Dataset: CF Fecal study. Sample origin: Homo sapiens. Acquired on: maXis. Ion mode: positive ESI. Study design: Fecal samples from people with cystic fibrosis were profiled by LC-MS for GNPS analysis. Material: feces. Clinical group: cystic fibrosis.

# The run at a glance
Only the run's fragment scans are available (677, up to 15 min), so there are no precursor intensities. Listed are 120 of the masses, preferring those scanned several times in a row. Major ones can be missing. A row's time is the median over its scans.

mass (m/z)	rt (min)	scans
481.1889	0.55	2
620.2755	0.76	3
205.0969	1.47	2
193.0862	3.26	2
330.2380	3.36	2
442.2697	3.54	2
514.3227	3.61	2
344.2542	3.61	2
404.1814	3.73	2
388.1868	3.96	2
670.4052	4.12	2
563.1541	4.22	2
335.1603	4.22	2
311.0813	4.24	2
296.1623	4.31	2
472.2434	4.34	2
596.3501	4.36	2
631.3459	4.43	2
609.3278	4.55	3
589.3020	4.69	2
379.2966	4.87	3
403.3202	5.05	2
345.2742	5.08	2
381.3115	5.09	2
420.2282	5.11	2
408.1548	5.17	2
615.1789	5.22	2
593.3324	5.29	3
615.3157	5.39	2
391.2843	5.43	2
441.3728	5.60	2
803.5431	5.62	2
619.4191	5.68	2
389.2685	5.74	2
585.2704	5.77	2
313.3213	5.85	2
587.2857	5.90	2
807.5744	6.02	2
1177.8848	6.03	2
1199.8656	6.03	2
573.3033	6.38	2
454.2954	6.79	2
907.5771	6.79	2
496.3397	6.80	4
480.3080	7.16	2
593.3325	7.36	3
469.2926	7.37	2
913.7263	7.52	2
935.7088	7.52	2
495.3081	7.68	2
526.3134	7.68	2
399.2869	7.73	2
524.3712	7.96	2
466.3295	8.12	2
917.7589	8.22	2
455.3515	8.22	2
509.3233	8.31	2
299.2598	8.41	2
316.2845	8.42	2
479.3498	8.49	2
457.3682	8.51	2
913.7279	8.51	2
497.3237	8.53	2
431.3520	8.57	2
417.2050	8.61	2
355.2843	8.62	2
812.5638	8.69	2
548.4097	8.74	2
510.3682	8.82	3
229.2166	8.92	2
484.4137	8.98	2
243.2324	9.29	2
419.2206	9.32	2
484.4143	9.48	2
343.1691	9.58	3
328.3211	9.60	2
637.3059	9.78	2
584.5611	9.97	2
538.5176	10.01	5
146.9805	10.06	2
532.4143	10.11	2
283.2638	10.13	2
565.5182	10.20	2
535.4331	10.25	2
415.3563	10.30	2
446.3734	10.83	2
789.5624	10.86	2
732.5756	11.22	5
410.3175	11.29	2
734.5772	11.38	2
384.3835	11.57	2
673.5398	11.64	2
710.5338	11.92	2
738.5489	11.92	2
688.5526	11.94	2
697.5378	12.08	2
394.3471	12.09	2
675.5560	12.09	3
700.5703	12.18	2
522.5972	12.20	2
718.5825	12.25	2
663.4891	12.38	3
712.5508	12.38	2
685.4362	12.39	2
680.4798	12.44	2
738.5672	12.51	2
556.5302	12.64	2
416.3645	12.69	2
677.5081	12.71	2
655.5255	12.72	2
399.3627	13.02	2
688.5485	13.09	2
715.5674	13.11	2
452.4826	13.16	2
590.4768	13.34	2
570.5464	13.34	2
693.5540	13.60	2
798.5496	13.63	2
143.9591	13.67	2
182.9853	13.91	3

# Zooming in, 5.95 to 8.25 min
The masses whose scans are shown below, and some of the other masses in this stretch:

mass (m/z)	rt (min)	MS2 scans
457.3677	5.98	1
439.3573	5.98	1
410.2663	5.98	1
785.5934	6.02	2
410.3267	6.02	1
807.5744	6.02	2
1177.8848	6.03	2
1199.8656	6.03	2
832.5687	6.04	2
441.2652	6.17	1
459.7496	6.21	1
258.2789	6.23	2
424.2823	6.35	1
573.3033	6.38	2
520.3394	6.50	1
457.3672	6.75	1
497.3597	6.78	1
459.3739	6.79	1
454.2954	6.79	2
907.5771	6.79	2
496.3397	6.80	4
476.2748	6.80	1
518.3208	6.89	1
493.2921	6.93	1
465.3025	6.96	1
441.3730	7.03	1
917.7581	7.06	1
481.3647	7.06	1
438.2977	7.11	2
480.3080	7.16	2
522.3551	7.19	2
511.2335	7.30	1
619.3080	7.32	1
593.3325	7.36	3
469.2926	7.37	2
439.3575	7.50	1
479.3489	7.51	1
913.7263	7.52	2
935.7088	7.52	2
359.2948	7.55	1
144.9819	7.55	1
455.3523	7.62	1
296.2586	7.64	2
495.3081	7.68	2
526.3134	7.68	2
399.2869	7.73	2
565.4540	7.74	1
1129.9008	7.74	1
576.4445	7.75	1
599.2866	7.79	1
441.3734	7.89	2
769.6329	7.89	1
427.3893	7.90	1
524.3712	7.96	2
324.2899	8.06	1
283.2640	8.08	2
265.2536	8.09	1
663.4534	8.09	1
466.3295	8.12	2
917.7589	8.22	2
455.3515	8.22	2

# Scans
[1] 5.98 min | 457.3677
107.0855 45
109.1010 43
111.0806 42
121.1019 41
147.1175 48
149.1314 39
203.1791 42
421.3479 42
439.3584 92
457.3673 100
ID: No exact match. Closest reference: 2a-Acetoxy-3,22-stictandione, CC(=O)OC1CC2(C)C(CCC3(C)C2CCC2C4(C)CCC(C)(C)C(=O)C4CCC23C)C(C)(C)C1=O ([M+H]+ 499.3782), shifted by -42.0106 (-C2H2O). Ion C30H49O3+, neutral C30H48O3. The formula is firmer than the structure.
Peak assignments:
- m/z 457.3673 C30H49O3+ precursor
- m/z 439.3584 C30H47O2+ (loss of H2O)
- m/z 421.3479 C30H45O+ (loss of 2 H2O)
- m/z 203.1791 C15H23+
- m/z 149.1314 C11H17+
- m/z 147.1175 C11H15+
- m/z 121.1019 C9H13+
- m/z 111.0806 C7H11O+
- m/z 109.1010 C8H13+
- m/z 107.0855 C8H11+

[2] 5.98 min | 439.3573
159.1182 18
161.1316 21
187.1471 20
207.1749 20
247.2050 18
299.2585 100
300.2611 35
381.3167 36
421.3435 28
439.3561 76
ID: Comes out with scan 1, and together they fit one molecule, C30H48O3, as [M+H]+ there and [M+H-H2O]+ here. That would make the ion C30H47O2+.
Peak assignments:
- m/z 439.3561 C30H47O2+ precursor
- m/z 381.3167 C27H41O+ (loss of C3H6O)
- m/z 247.2050 C17H27O+ (loss of C13H20O)
- m/z 207.1749 C14H23O+
- m/z 187.1471 C14H19+
- m/z 161.1316 C12H17+

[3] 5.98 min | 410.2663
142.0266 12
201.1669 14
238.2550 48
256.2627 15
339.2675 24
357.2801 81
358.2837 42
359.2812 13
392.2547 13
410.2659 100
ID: Best ion formula, uncertain: C19H41NO6P+. A better scan would help confirm this.

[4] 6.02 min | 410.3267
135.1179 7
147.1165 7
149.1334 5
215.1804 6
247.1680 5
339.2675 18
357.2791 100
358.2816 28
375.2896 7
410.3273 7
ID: [M+NH4]+, C24H40O4, CC(CCC(=O)O)C1CCC2C3CCC4CC(O)CCC4(C)C3CC(O)C12C, Deoxycholic acid [level 2] Could also be ChenoDeoxyCholic acid (CC(CCC(=O)O)C1CCC2C3C(O)CC4CC(O)CCC4(C)C3CCC12C).
Peak assignments:
- m/z 410.3273 C24H44NO4+ precursor
- m/z 375.2896 C24H39O3+ (loss of H2O + NH3)
- m/z 357.2791 C24H37O2+ (loss of 2 H2O + NH3)
- m/z 339.2675 C24H35O+
- m/z 215.1804 C16H23+
- m/z 147.1165 C11H15+

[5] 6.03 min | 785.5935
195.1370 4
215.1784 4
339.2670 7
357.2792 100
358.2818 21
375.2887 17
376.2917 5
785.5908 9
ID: Elutes with scan 4, and together they fit one molecule, C24H40O4, as [M+NH4]+ there and [2M+H]+ here. The ion is then C48H81O8+.
Peak assignments:
- m/z 785.5908 C48H81O8+ precursor
- m/z 375.2887 C24H39O3+
- m/z 357.2792 C24H37O2+
- m/z 339.2670 C24H35O+
- m/z 195.1370 C12H19O2+

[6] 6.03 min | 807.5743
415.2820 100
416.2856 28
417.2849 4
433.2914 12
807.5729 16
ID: Elutes with scan 4, and together they fit one molecule, C24H40O4, as [M+NH4]+ there and [2M+Na]+ here. That would make the ion C48H80NaO8+.
Peak assignments:
- m/z 807.5729 C48H80NaO8+ precursor
- m/z 433.2914 C24H42NaO5+

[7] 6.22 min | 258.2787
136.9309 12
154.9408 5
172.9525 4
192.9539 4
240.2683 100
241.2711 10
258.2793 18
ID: Likely formula C16H35NO ([M+H]+, ion C16H36NO+). (p = 0.93).
Peak assignments:
- m/z 258.2793 C16H36NO+ precursor
- m/z 240.2683 C16H34N+ (loss of H2O)

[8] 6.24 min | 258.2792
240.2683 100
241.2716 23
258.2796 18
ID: Best ion formula, uncertain: C16H36NO+. (p = 0.79).
Peak assignments:
- m/z 258.2796 C16H36NO+ precursor
- m/z 240.2683 C16H34N+ (loss of H2O)

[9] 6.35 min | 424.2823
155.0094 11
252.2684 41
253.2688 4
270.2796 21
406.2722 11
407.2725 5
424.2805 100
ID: Likely formula C20H42NO6P ([M+H]+, ion C20H43NO6P+). (p = 0.89).
Peak assignments:
- m/z 424.2805 C20H43NO6P+ precursor
- m/z 406.2722 C20H41NO5P+ (loss of H2O)
- m/z 270.2796 C17H36NO+ (loss of C3H7O5P)
- m/z 252.2684 C17H34N+ (loss of C3H9O6P)
- m/z 155.0094 C3H8O5P+

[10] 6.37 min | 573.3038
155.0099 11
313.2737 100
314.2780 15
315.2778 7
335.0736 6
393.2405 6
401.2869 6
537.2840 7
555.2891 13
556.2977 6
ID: Probably LPI 16:0, C25H49O12P, as [M+H]+. (p = 0.87).
Peak assignments:
- m/z 537.2840 C25H46O10P+ (loss of 2 H2O)
- m/z 393.2405 C19H38O6P+ (loss of C6H12O6)
- m/z 335.0736 C9H20O11P+
- m/z 313.2737 C19H37O3+
- m/z 155.0099 C3H8O5P+

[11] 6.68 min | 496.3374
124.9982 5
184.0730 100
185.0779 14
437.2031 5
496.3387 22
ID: Ion formula C24H51NO7P+; adduct and structure open. (p = 0.95).
Peak assignments:
- m/z 496.3387 C24H51NO7P+ precursor
- m/z 184.0730 C5H15NO4P+

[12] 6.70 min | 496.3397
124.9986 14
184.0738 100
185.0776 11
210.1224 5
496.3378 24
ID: Ion formula C24H51NO7P+; adduct and structure open. (p = 1.00). Likely class: Glycerophospholipids.
Peak assignments:
- m/z 496.3378 C24H51NO7P+ precursor
- m/z 184.0738 C5H15NO4P+

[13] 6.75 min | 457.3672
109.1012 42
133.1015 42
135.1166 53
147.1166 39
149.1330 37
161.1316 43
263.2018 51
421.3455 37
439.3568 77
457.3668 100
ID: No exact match. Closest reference: Soyaspongenol C, CC1(C)C=CC2(C)CCC3(C)C(=CCC4C5(C)CCC(O)C(C)(CO)C5CCC43C)C2C1 ([M+H]+ 441.3727), shifted by +15.9949 (+O). Formula C30H48O3, [M+H]+. The formula is firmer than the structure.
Peak assignments:
- m/z 457.3668 C30H49O3+ precursor
- m/z 439.3568 C30H47O2+ (loss of H2O)
- m/z 263.2018 C17H27O2+ (loss of C13H22O)
- m/z 161.1316 C12H17+
- m/z 149.1330 C11H17+
- m/z 147.1166 C11H15+
- m/z 135.1166 C10H15+
- m/z 133.1015 C10H13+
- m/z 109.1012 C8H13+

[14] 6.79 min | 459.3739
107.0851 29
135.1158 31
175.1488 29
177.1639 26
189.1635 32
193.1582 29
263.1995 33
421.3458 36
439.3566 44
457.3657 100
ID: Best ion formula, uncertain: C30H49O3+. The selected precursor is its M+2 isotope peak. (p = 0.58)

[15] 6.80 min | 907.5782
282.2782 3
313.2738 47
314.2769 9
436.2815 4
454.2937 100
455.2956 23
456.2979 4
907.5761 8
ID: Ion formula C42H89N2O14P2+; adduct and structure open. (p = 1.00). Likely class: Glycerophospholipids.
Peak assignments:
- m/z 907.5761 C42H89N2O14P2+ precursor
- m/z 313.2738 C19H37O3+

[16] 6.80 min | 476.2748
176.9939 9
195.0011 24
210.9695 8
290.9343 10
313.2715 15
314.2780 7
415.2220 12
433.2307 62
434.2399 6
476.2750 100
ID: A weak lead: LPE 16:0, C21H44NO7P, [M+Na]+. (p = 0.56).
Peak assignments:
- m/z 476.2750 C21H44NNaO7P+ precursor
- m/z 433.2307 C19H39NaO7P+ (loss of C2H5N)
- m/z 415.2220 C19H37NaO6P+ (loss of C2H7NO)

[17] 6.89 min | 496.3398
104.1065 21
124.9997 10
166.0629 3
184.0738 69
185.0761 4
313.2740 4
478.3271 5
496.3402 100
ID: Lipid: LPC 16:0 (C24H50NO7P, [M+H]+). The spectrum gives chain length, not branching or attachment site.
Peak assignments:
- m/z 496.3402 C24H51NO7P+ precursor
- m/z 478.3271 C24H49NO6P+ (loss of H2O)
- m/z 313.2740 C19H37O3+ (loss of C5H14NO4P)
- m/z 184.0738 C5H15NO4P+
- m/z 166.0629 C5H13NO3P+
- m/z 124.9997 C2H6O4P+
- m/z 104.1065 C5H14NO+

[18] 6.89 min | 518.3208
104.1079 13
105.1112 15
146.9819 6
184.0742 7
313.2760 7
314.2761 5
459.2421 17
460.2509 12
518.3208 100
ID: Ion formula C24H50NNaO7P+; adduct and structure open. A better scan would help confirm this.

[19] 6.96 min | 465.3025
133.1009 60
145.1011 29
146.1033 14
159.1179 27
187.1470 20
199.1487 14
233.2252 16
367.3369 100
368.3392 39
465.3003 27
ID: Best ion formula, uncertain: C27H45O4S+. A better scan would help confirm this. (p = 0.60).
Structure candidates, most likely first:
- 0.06 Vitamin D3 sulfoconjugate, C=C1CCC(OS(=O)(=O)O)CC1=CC=C1CCCC2(C)C1CCC2C(C)CCCC(C)C as [M+H]+
- 0.04 CC(C)CCCC(C)C1CCC2C3CC=C4CCCC5(OS(=O)(=O)O5)C4(C)C3CCC12C as [M+H]+
- 0.03 CC(C)CCCC(C)C1CCC2C3C(O)C=C4CC(OS(=O)(=O)O)CCC4(C)C3CCC12C as [M+H-H2O]+
- 0.03 cholesta-5,7-dien-3beta-ol 3-sulfate, CC(C)CCCC(C)C1CCC2C3=CC=C4CC(OS(=O)(=O)O)CCC4(C)C3CCC21C as [M+H]+
- 0.84 none of these
Peak assignments:
- m/z 465.3003 C27H45O4S+ precursor
- m/z 367.3369 C27H43+ (loss of H2O4S)
- m/z 233.2252 C17H29+
- m/z 199.1487 C15H19+
- m/z 187.1470 C14H19+
- m/z 145.1011 C11H13+
- m/z 133.1009 C10H13+

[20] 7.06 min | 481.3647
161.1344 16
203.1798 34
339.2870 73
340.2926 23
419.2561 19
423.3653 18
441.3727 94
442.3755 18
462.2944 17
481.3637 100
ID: No confident match or formula.

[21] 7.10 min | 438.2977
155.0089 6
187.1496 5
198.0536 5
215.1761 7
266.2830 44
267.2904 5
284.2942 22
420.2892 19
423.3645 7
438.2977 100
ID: Likely formula C21H44NO6P ([M+H]+, ion C21H45NO6P+). (p = 0.73).
Peak assignments:
- m/z 438.2977 C21H45NO6P+ precursor
- m/z 420.2892 C21H43NO5P+ (loss of H2O)
- m/z 284.2942 C18H38NO+ (loss of C3H7O5P)
- m/z 266.2830 C18H36N+ (loss of C3H9O6P)
- m/z 198.0536 C5H13NO5P+

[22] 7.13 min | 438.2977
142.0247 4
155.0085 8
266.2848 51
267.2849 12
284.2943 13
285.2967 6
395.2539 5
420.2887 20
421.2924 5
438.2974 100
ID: Likely formula C21H44NO6P ([M+H]+, ion C21H45NO6P+). (p = 0.94). Likely class: Glycerophospholipids.
Peak assignments:
- m/z 438.2974 C21H45NO6P+ precursor
- m/z 420.2887 C21H43NO5P+ (loss of H2O)
- m/z 395.2539 C19H40O6P+ (loss of C2H5N)
- m/z 284.2943 C18H38NO+ (loss of C3H7O5P)
- m/z 266.2848 C18H36N+ (loss of C3H9O6P)

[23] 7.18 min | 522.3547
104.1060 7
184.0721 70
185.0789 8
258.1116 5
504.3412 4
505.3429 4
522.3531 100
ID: [M+H]+ of LPC 18:1, C26H52NO7P (rule-based lipid annotation).
Peak assignments:
- m/z 522.3531 C26H53NO7P+ precursor
- m/z 104.1060 C5H14NO+

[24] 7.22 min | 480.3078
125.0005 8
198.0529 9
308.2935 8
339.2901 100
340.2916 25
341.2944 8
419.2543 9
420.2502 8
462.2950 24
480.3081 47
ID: Fragments are those of a lysophosphatidylethanolamine. Mass fits LPE 18:1, C23H46NO7P, as [M+H]+. The chain is known only by its carbons and double bonds.
Peak assignments:
- m/z 480.3081 C23H47NO7P+ precursor
- m/z 420.2502 C20H39NO6P+ (loss of C3H8O)
- m/z 419.2543 C21H40O6P+ (loss of C2H7NO)
- m/z 339.2901 C21H39O3+ (loss of C2H8NO4P)
- m/z 308.2935 C20H38NO+ (loss of C3H9O6P)
- m/z 198.0529 C5H13NO5P+

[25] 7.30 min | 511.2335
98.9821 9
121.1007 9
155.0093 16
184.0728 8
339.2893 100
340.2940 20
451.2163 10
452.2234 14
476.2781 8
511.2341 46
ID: By mass alone: 121.1007 C9H13+.

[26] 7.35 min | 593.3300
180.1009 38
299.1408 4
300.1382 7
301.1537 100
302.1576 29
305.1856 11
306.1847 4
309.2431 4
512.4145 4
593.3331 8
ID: Likely formula C33H44N4O6 ([M+H]+, ion C33H45N4O6+). (p = 0.98). Likely class: Tetrapyrroles and derivatives.
Structure candidates for C33H44N4O6 [M+H]+, most likely first:
- 0.45 Urobilinogen, CCC1=C(C)C(Cc2[nH]c(Cc3[nH]c(CC4NC(=O)C(C)=C4CC)c(C)c3CCC(=O)O)c(CCC(=O)O)c2C)NC1=O
- 0.55 none of these
Peak assignments:
- m/z 593.3331 C33H45N4O6+ precursor
- m/z 309.2431 C19H33O3+
- m/z 306.1847 C21H24NO+
- m/z 305.1856 C17H25N2O3+
- m/z 301.1537 C17H21N2O3+
- m/z 300.1382 C21H18NO+

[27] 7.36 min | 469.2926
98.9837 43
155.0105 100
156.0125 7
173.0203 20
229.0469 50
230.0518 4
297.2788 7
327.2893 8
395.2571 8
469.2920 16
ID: [M+H]+ of LPG O-16:1, C22H45O8P. (p = 0.93).
Peak assignments:
- m/z 469.2920 C22H46O8P+ precursor
- m/z 395.2571 C19H40O6P+ (loss of C3H6O2)
- m/z 327.2893 C20H39O3+ (loss of C2H7O5P)
- m/z 297.2788 C19H37O2+ (loss of C3H9O6P)
- m/z 229.0469 C6H14O7P+
- m/z 173.0203 C3H10O6P+
- m/z 155.0105 C3H8O5P+
- m/z 98.9837 H4O4P+

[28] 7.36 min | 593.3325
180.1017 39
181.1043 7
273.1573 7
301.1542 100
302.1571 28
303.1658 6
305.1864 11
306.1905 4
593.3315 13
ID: Ion formula C33H45N4O6+; adduct and structure open. (p = 1.00).
Peak assignments:
- m/z 593.3315 C33H45N4O6+ precursor
- m/z 305.1864 C17H25N2O3+
- m/z 303.1658 C12H23N4O5+
- m/z 301.1542 C17H21N2O3+
- m/z 180.1017 C10H14NO2+

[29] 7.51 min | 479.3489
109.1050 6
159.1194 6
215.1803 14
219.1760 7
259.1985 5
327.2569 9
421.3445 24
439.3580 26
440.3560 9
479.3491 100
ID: Best ion formula, uncertain: C30H48NaO3+. (p = 0.67).
Peak assignments:
- m/z 479.3491 C30H48NaO3+ precursor
- m/z 439.3580 C30H47O2+ (loss of HNaO)
- m/z 215.1803 C16H23+

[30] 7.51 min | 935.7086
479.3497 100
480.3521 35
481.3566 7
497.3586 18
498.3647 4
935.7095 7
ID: Best ion formula, uncertain: C60H96NaO6+. (p = 0.79).
Peak assignments:
- m/z 935.7095 C60H96NaO6+ precursor
- m/z 497.3586 C30H50NaO4+

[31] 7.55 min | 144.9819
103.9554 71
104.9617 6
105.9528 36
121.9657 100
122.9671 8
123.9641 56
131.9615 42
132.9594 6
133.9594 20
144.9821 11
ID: Likely inorganic or metal-containing ion. (p = 0.80)

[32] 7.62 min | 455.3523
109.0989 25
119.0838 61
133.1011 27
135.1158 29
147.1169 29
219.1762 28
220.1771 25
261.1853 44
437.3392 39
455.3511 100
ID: Ion formula C30H47O3+; adduct and structure open. (p = 1.00).
Peak assignments:
- m/z 455.3511 C30H47O3+ precursor
- m/z 437.3392 C30H45O2+ (loss of H2O)
- m/z 261.1853 C17H25O2+ (loss of C13H22O)
- m/z 147.1169 C11H15+
- m/z 135.1158 C10H15+
- m/z 133.1011 C10H13+

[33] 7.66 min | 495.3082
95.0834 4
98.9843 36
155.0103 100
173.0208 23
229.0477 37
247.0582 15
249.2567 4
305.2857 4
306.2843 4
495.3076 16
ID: Likely formula C24H47O8P ([M+H]+, ion C24H48O8P+). (p = 0.95). Likely class: Glycerophospholipids.
Peak assignments:
- m/z 495.3076 C24H48O8P+ precursor
- m/z 247.0582 C6H16O8P+
- m/z 229.0477 C6H14O7P+
- m/z 173.0208 C3H10O6P+
- m/z 155.0103 C3H8O5P+
- m/z 98.9843 H4O4P+

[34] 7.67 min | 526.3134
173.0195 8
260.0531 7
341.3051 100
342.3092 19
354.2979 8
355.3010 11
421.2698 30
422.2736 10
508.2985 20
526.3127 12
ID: A weak lead: LPS 18:0, C24H48NO9P, [M+H]+. A better scan would help confirm this. (p = 0.68).
Peak assignments:
- m/z 526.3127 C24H49NO9P+ precursor
- m/z 421.2698 C21H42O6P+ (loss of C3H7NO3)
- m/z 341.3051 C21H41O3+ (loss of C3H8NO6P)
- m/z 260.0531 C6H15NO8P+

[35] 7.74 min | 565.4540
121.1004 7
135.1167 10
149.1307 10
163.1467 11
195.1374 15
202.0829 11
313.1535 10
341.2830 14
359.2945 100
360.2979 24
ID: By mass alone: 135.1167 C10H15+, 121.1004 C9H13+.

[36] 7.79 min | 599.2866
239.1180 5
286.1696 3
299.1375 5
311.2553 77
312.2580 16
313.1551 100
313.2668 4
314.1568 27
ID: Ion formula C34H39N4O6+; adduct and structure open.

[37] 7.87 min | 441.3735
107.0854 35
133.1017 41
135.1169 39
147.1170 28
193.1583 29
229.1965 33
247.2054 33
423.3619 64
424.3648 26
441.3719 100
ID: Tentative: Soyaspongenol C (C30H48O2, [M+H]+), CC1(C)C=CC2(C)CCC3(C)C(=CCC4C5(C)CCC(O)C(C)(CO)C5CCC43C)C2C1, or a close isomer. Compound class: Lipids and lipid-like molecules > Prenol lipids.
Peak assignments:
- m/z 441.3719 C30H49O2+ precursor
- m/z 423.3619 C30H47O+ (loss of H2O)
- m/z 247.2054 C17H27O+ (loss of C13H22O)
- m/z 147.1170 C11H15+
- m/z 135.1169 C10H15+
- m/z 133.1017 C10H13+
- m/z 107.0854 C8H11+

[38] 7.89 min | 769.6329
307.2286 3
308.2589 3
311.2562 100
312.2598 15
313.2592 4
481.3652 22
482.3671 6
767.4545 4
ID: Likely formula C49H84O6 ([M+H]+, ion C49H85O6+). (p = 0.72).
Peak assignments:
- m/z 481.3652 C32H49O3+
- m/z 311.2562 C19H35O3+

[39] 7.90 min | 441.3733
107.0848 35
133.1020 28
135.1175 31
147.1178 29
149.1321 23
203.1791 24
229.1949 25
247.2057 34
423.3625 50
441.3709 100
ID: Ion formula C30H49O2+; adduct and structure open. (p = 1.00). Likely class: Prenol lipids.
Peak assignments:
- m/z 441.3709 C30H49O2+ precursor
- m/z 423.3625 C30H47O+ (loss of H2O)
- m/z 247.2057 C17H27O+ (loss of C13H22O)
- m/z 229.1949 C17H25+
- m/z 203.1791 C15H23+
- m/z 149.1321 C11H17+
- m/z 135.1175 C10H15+
- m/z 133.1020 C10H13+
- m/z 107.0848 C8H11+

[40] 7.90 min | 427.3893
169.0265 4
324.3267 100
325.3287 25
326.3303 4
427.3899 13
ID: [M+H]+ of C25H50N2O3; a weak lead is carboxymethyl-dimethyl-[3-(octadecanoylamino)propyl]azanium, CCCCCCCCCCCCCCCCCC(=O)NCCC[N+](C)(C)CC(=O)[O-] or something close to it. (p = 0.68).
Peak assignments:
- m/z 427.3899 C25H51N2O3+ precursor
- m/z 324.3267 C21H42NO+ (loss of C4H9NO2)

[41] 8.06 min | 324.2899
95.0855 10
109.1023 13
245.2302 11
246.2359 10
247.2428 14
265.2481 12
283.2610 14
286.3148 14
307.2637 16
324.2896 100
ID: Ion formula C20H38NO2+; adduct and structure open.

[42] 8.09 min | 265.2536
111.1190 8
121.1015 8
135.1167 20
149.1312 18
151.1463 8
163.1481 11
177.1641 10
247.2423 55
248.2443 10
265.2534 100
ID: Ion formula C18H33O+; adduct and structure open. (p = 1.00). Likely class: Fatty Acyls.
Peak assignments:
- m/z 265.2534 C18H33O+ precursor
- m/z 247.2423 C18H31+ (loss of H2O)
- m/z 177.1641 C13H21+ (loss of C5H12O)
- m/z 163.1481 C12H19+ (loss of C6H14O)
- m/z 135.1167 C10H15+ (loss of C8H18O)
- m/z 121.1015 C9H13+ (loss of C9H20O)

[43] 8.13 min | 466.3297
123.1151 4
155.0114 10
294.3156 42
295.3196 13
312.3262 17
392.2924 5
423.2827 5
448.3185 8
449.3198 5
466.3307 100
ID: Best ion formula, uncertain: C23H49NO6P+. (p = 0.72). Likely class: Glycerophospholipids. A better scan would help confirm this.
Peak assignments:
- m/z 466.3307 C23H49NO6P+ precursor
- m/z 448.3185 C23H47NO5P+ (loss of H2O)
- m/z 392.2924 C20H43NO4P+ (loss of C3H6O2)
- m/z 312.3262 C20H42NO+ (loss of C3H7O5P)
- m/z 294.3156 C20H40N+ (loss of C3H9O6P)

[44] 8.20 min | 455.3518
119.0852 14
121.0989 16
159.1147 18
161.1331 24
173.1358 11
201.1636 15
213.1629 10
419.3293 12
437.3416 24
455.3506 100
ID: Ion formula C30H47O3+; adduct and structure open.

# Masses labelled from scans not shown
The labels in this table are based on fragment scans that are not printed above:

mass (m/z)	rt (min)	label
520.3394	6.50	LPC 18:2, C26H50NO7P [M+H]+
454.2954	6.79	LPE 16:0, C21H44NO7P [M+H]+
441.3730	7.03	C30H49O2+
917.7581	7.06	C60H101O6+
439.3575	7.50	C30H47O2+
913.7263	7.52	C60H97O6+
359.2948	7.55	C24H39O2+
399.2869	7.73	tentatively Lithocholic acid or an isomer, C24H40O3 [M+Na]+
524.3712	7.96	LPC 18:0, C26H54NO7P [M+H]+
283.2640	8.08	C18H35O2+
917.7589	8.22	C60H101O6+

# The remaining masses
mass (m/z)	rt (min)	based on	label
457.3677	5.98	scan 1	probably C30H48O3 [M+H]+
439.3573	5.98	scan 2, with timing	probably [M+H-H2O]+ of the molecule that gives 457.3677 (C30H48O3)
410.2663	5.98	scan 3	tentatively C19H41NO6P+
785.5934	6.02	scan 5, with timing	probably [2M+H]+ of the molecule that gives 410.3267 (putatively Deoxycholic acid or an isomer)
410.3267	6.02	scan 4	putatively Deoxycholic acid or an isomer, C24H40O4 [M+NH4]+
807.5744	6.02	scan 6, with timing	probably [2M+Na]+ of the molecule that gives 410.3267 (putatively Deoxycholic acid or an isomer)
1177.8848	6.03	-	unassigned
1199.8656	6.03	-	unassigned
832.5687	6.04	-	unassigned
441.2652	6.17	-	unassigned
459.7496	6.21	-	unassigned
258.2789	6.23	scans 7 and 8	probably C16H35NO [M+H]+
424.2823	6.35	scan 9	probably C20H42NO6P [M+H]+
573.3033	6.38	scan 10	likely LPI 16:0, C25H49O12P [M+H]+
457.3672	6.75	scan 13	probably C30H48O3 [M+H]+
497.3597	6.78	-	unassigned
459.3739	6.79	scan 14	perhaps an isotope peak of C30H49O3+
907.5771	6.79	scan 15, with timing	probably [2M+H]+ of the molecule that gives 476.2748 (tentatively LPE 16:0)
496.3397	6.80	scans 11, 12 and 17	LPC 16:0, C24H50NO7P [M+H]+
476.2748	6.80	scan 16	tentatively LPE 16:0, C21H44NO7P [M+Na]+
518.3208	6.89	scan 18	probably C24H50NNaO7P+
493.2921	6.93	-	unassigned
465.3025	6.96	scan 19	tentatively C27H45O4S+
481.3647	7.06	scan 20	unassigned
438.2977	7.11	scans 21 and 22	probably C21H44NO6P [M+H]+
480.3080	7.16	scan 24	LPE 18:1, C23H46NO7P [M+H]+
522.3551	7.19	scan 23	LPC 18:1, C26H52NO7P [M+H]+
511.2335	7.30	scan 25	unassigned
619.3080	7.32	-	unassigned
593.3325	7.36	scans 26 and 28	probably C33H44N4O6 [M+H]+
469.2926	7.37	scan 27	LPG O-16:1, C22H45O8P [M+H]+
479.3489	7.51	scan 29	tentatively C30H48NaO3+
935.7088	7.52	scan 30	tentatively C60H96NaO6+
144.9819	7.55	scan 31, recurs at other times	probably an inorganic or metal-containing ion (perhaps background, or a peak's tail)
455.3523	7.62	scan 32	C30H47O3+
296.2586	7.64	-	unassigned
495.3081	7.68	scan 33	probably C24H47O8P [M+H]+
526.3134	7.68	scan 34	tentatively LPS 18:0, C24H48NO9P [M+H]+
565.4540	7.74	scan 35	unassigned
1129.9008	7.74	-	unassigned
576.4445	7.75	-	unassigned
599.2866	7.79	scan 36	probably C34H39N4O6+
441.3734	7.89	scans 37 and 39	tentatively Soyaspongenol C or an isomer, C30H48O2 [M+H]+
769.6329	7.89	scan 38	probably C49H84O6 [M+H]+
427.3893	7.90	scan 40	tentatively carboxymethyl-dimethyl-[3-(octadecanoylamino)propyl]azanium or an isomer, C25H50N2O3 [M+H]+, usually a lab contaminant
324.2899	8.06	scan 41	probably C20H38NO2+
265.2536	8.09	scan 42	C18H33O+
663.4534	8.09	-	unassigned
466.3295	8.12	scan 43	tentatively C23H49NO6P+
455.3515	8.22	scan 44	probably C30H47O3+

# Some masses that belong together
- At 5.98 min, 2 masses probably come from one molecule, C30H48O3: 457.3677 [M+H]+ and 439.3573 [M+H-H2O]+.
- At 6.02 min, 3 masses probably come from one molecule, putatively Deoxycholic acid or an isomer (C24H40O4): 410.3267 [M+NH4]+, 785.5934 [2M+H]+ and 807.5744 [2M+Na]+.
- At 6.80 min, 2 masses probably come from one molecule, tentatively LPE 16:0 (C21H44NO7P): 476.2748 [M+Na]+ and 907.5771 [2M+H]+.